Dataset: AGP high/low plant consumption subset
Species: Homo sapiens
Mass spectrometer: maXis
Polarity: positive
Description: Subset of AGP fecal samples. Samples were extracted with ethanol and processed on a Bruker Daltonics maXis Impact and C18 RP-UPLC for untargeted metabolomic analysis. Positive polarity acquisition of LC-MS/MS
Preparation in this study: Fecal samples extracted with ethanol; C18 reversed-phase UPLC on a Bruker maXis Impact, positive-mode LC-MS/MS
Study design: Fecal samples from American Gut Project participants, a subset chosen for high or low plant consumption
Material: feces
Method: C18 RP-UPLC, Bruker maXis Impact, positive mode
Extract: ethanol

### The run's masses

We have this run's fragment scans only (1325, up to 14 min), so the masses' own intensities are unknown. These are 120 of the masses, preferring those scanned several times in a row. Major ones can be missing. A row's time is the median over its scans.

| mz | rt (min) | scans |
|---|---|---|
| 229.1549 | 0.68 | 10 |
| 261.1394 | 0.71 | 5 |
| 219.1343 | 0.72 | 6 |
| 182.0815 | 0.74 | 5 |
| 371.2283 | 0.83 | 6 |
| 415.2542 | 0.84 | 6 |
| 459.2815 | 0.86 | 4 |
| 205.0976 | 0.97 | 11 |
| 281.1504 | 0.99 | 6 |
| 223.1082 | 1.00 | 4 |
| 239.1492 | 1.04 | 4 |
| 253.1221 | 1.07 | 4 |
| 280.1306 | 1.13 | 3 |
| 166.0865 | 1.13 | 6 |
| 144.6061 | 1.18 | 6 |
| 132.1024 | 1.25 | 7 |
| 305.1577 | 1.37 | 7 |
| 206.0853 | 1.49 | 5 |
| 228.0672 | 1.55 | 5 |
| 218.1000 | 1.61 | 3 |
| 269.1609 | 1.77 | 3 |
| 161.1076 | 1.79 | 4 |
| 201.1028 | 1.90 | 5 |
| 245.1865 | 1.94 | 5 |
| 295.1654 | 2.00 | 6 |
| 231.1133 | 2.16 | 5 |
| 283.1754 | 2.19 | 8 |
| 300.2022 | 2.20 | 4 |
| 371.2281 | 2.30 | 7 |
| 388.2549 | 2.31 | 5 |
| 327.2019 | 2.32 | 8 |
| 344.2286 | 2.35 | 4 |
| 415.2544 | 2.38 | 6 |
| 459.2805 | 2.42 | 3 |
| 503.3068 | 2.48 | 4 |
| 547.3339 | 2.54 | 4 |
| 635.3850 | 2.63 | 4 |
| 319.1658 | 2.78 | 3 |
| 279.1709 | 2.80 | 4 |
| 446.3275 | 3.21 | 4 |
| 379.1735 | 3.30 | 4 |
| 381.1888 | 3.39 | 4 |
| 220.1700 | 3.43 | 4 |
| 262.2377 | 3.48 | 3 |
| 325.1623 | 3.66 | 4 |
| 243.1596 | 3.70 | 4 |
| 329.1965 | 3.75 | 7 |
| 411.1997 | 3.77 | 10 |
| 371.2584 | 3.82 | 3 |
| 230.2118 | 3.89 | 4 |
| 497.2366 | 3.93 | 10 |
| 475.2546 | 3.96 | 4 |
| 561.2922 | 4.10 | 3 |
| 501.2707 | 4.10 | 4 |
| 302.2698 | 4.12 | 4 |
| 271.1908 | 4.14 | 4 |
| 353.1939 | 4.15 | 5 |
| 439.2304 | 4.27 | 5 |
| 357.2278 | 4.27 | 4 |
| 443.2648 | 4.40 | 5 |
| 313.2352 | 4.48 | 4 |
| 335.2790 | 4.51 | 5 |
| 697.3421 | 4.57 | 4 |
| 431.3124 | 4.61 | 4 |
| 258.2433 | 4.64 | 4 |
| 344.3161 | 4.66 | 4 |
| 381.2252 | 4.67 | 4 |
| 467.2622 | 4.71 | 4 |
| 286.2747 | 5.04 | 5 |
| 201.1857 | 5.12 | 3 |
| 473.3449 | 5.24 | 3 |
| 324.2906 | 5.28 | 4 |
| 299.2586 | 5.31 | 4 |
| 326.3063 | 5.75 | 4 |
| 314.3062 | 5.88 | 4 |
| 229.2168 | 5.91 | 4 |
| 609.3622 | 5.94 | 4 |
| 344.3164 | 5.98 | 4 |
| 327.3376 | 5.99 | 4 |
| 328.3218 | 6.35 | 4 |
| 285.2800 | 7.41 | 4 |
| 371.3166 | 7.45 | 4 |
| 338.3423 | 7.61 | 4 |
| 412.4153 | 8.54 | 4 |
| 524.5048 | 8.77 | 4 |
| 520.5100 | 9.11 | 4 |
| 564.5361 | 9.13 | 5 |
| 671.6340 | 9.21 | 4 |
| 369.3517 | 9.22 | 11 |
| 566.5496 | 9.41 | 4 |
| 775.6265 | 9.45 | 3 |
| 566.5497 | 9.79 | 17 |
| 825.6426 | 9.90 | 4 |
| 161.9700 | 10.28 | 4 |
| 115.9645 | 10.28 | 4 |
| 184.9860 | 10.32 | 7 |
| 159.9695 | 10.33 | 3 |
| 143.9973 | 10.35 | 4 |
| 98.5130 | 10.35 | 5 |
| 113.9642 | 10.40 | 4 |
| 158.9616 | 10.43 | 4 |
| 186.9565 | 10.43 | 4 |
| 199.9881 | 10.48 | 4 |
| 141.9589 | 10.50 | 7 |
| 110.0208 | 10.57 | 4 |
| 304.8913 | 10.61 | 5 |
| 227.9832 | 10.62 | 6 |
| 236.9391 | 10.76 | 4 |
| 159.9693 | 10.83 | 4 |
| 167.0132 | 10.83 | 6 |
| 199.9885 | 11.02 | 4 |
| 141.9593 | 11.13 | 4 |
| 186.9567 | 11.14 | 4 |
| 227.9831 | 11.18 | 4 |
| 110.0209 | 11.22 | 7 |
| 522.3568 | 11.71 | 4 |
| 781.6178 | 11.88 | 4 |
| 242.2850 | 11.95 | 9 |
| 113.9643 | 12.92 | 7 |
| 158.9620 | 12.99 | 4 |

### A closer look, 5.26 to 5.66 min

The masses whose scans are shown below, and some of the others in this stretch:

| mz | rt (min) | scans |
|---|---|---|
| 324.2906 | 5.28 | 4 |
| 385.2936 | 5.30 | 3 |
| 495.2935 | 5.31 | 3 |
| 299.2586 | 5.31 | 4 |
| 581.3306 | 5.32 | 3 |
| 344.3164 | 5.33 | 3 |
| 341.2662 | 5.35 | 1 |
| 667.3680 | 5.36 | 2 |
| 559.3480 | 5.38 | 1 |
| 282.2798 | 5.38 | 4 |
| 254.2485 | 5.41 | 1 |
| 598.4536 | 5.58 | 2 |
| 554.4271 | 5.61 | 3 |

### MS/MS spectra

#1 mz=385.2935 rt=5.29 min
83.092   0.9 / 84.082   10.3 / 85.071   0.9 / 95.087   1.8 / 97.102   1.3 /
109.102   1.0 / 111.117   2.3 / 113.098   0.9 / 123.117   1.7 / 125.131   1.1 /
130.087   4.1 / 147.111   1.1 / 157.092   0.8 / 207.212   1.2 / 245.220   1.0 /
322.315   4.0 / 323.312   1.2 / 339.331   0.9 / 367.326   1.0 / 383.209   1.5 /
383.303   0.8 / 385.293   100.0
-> Low-mass fragments fit 130.087 C6H12NO2+, 123.117 C9H15+, 111.117 C8H15+, 97.102 C7H13+, 84.082 C5H10N+. Possible markers: 84.082 (lysine or pipecolate immonium).

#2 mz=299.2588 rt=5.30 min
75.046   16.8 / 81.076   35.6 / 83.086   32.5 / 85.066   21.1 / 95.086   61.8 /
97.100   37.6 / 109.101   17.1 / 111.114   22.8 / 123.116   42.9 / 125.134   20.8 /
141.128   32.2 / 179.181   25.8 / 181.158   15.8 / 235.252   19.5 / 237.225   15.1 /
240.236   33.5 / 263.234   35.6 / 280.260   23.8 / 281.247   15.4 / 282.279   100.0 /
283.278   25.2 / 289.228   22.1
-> Neutral losses: H2O to 281.247. Ion formula probably C18H35O3+. Some main peaks are unassigned, so the spectrum may be mixed.

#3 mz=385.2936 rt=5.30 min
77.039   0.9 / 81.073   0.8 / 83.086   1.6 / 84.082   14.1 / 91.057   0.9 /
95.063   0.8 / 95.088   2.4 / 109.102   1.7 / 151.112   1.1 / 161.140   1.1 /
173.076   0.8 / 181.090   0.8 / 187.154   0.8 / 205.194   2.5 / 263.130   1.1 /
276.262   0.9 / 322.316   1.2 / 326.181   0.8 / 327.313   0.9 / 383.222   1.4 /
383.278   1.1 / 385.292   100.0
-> Low-mass fragments fit 161.140 C6H17N4O+, 151.112 C10H15O+, 109.102 C8H13+, 83.086 C6H11+, 77.039 C6H5+.

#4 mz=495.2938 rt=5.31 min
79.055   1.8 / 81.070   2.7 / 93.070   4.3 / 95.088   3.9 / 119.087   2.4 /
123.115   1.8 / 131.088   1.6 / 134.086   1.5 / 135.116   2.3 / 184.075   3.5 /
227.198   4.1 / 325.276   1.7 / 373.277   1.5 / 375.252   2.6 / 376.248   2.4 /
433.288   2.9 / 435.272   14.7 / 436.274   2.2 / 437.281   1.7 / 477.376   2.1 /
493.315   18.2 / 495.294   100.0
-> Neutral losses: C2H4O2 to 435.272. Ion formula probably C25H44NaO8+.

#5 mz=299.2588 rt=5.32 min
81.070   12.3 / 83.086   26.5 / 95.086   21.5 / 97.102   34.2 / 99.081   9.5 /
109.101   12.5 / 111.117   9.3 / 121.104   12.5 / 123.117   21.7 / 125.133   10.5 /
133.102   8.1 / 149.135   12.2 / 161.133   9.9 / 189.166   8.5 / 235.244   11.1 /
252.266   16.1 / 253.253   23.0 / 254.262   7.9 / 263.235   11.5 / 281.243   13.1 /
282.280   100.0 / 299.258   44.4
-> Neutral losses: CH2O2 to 253.253, CH2O2 + H2O to 235.244. Likely formula C18H34O3 ([M+H]+, ion C18H35O3+).

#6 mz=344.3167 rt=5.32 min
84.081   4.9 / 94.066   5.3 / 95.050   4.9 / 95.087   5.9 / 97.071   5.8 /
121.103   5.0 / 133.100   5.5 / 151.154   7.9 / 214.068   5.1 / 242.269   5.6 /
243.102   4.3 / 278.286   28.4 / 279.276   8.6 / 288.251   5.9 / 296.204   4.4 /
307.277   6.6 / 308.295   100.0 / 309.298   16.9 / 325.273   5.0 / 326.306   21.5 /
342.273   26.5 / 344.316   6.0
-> Neutral losses: H2O to 326.306, 2 H2O to 308.295. Likely formula C20H41NO3 ([M+H]+, ion C20H42NO3+).

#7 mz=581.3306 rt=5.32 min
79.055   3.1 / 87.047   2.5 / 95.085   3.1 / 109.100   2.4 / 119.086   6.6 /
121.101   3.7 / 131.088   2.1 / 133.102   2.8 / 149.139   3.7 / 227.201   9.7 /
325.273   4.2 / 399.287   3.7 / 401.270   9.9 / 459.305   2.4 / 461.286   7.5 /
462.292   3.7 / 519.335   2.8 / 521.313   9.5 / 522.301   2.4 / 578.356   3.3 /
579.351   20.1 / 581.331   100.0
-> Low-mass fragments fit 133.102 C10H13+, 121.101 C9H13+, 119.086 C9H11+.

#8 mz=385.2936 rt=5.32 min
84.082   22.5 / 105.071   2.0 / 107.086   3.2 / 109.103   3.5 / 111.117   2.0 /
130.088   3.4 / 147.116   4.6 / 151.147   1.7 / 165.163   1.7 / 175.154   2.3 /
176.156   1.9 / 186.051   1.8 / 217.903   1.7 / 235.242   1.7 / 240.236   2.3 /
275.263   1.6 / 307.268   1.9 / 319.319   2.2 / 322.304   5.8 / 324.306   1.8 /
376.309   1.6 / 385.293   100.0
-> Low-mass fragments fit 111.117 C8H15+, 107.086 C8H11+.

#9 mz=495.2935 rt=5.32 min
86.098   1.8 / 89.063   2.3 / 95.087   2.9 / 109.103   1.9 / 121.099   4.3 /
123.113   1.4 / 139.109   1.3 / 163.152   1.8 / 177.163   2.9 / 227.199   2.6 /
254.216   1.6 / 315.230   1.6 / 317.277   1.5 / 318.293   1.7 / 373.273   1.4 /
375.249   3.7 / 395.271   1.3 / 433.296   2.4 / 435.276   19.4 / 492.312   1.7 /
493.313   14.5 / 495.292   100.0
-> Ion formula probably C25H44NaO8+.

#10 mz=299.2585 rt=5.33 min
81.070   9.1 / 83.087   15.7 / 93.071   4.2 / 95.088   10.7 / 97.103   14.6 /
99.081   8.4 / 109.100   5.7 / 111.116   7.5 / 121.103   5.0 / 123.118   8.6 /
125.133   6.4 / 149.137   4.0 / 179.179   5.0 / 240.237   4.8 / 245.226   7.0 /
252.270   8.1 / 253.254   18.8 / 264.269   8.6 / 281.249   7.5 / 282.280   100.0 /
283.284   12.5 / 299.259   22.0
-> Neutral losses: CH2O2 to 253.254. The ion is C18H35O3+. This scan alone may not settle the call. Some main peaks are unassigned, so the spectrum may be mixed.

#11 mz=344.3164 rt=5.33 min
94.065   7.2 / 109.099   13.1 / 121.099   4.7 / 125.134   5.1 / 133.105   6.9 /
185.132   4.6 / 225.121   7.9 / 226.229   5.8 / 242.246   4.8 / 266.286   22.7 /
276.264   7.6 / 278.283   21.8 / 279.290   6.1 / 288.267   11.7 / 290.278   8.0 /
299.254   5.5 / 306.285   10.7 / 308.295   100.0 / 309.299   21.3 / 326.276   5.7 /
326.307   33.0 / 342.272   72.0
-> Neutral losses: H2O to 326.307, 2 H2O to 308.295. A weak lead: Cer 20:0;O2, C20H41NO3, [M+H]+.

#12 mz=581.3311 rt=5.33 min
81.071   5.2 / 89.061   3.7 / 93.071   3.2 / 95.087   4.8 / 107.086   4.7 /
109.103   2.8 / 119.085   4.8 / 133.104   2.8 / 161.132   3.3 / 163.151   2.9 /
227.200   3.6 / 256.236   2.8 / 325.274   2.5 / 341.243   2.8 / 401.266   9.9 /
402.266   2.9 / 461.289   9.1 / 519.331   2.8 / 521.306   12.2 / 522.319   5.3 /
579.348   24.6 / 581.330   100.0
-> Neutral losses: C6H12O6 to 401.266. Low-mass fragments fit 107.086 C8H11+, 93.071 C7H9+, 81.071 C6H9+.

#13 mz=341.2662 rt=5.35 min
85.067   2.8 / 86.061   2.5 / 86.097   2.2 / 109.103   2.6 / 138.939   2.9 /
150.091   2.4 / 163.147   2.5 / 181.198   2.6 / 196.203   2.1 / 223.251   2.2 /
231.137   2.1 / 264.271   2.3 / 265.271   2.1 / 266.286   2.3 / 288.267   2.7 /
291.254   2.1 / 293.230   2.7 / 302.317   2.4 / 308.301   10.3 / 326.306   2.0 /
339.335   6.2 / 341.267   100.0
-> Low-mass fragments fit 86.097 C5H12N+. Possible markers: 86.097 (leucine or isoleucine immonium).

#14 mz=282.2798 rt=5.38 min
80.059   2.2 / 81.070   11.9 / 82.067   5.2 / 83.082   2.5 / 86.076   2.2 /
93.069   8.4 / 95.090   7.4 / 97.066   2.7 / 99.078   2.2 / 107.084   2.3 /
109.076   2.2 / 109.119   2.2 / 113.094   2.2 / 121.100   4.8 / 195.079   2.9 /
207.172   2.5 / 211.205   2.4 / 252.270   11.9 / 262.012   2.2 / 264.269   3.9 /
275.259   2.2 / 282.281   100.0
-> Neutral losses: H2O to 264.269, CH2O to 252.270. The ion is C18H36NO+.

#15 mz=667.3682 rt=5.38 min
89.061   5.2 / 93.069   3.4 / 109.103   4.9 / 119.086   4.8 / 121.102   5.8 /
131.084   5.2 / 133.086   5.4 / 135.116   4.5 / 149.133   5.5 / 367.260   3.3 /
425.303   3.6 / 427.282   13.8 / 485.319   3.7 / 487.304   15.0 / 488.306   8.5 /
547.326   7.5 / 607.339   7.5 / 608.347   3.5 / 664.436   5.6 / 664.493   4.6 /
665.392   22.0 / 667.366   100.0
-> Neutral losses: C6H12O6 to 487.304. Low-mass fragments fit 149.133 C11H17+, 135.116 C10H15+, 119.086 C9H11+, 93.069 C7H9+.

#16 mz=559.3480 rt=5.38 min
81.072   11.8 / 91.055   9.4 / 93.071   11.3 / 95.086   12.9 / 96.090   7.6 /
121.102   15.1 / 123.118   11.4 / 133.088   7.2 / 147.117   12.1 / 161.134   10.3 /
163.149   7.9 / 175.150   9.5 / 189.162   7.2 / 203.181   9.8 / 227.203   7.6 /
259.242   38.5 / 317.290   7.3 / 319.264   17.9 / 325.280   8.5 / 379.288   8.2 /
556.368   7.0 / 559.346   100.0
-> Low-mass fragments fit 147.117 C11H15+, 123.118 C9H15+, 121.102 C9H13+, 95.086 C7H11+, 93.071 C7H9+.

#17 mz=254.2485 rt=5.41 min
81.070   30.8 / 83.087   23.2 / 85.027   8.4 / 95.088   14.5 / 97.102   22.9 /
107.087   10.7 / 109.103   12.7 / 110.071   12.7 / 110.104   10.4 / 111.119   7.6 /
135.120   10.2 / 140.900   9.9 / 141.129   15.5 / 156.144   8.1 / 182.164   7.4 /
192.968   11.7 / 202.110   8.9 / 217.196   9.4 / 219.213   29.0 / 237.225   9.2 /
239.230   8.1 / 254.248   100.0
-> The ion is C16H32NO+.

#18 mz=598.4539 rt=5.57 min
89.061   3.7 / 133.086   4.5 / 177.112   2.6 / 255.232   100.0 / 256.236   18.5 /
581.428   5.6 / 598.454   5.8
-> [M+NH4]+ of C30H60O10; probably CCCCCCCCCCCCCC(=O)OCCOCCOCCOCCOCCOCCOCCOCCO or a near isomer. Likely class: Fatty Acyls.

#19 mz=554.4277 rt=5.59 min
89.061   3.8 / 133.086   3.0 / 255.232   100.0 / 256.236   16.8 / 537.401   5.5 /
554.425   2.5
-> [M+NH4]+ of C28H56O9; a weak lead is CCCCCCCCCCCCCC(=O)OCCOCCOCCOCCOCCOCCOCCO or something close to it. Likely class: Fatty Acyls.
Candidates for C28H56O9 [M+NH4]+, with the chance of each:
- CCCCCCCCCCCCCC(=O)OCCOCCOCCOCCOCCOCCOCCO (0.50)
- other (0.50)

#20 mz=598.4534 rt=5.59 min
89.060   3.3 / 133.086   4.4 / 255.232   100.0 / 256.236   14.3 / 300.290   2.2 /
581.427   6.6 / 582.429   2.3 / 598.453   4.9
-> [M+NH4]+ of C30H60O10; probably CCCCCCCCCCCCCC(=O)OCCOCCOCCOCCOCCOCCOCCOCCO or a near isomer. Likely class: Fatty Acyls.

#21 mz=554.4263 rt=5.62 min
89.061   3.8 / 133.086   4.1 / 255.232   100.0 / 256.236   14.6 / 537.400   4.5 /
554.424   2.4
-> [M+NH4]+ of C28H56O9; a weak lead is CCCCCCCCCCCCCC(=O)OCCOCCOCCOCCOCCOCCOCCO or something close to it. Likely class: Fatty Acyls.
Candidates for C28H56O9 [M+NH4]+, with the chance of each:
- CCCCCCCCCCCCCC(=O)OCCOCCOCCOCCOCCOCCOCCO (0.50)
- other (0.50)

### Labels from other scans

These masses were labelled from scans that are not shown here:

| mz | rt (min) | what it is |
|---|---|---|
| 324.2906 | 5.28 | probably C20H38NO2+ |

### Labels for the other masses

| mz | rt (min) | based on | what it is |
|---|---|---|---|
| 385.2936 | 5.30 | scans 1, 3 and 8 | unknown |
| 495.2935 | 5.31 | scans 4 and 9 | tentatively C25H44NaO8+ |
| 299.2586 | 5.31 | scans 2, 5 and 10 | probably C18H34O3 [M+H]+ |
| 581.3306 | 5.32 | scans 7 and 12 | unknown |
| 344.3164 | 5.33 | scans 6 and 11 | tentatively Cer 20:0;O2, C20H41NO3 [M+H]+ |
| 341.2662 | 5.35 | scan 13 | unknown |
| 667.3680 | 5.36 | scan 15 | unknown |
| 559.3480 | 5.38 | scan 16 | unknown |
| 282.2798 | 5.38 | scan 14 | probably C18H36NO+ |
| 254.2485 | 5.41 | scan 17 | probably C16H32NO+ |
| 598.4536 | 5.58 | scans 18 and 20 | likely CCCCCCCCCCCCCC(=O)OCCOCCOCCOCCOCCOCCOCCOCCO or an isomer, C30H60O10 [M+NH4]+, usually a lab contaminant |
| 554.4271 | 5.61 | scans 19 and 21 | tentatively CCCCCCCCCCCCCC(=O)OCCOCCOCCOCCOCCOCCOCCO or an isomer, C28H56O9 [M+NH4]+, usually a lab contaminant |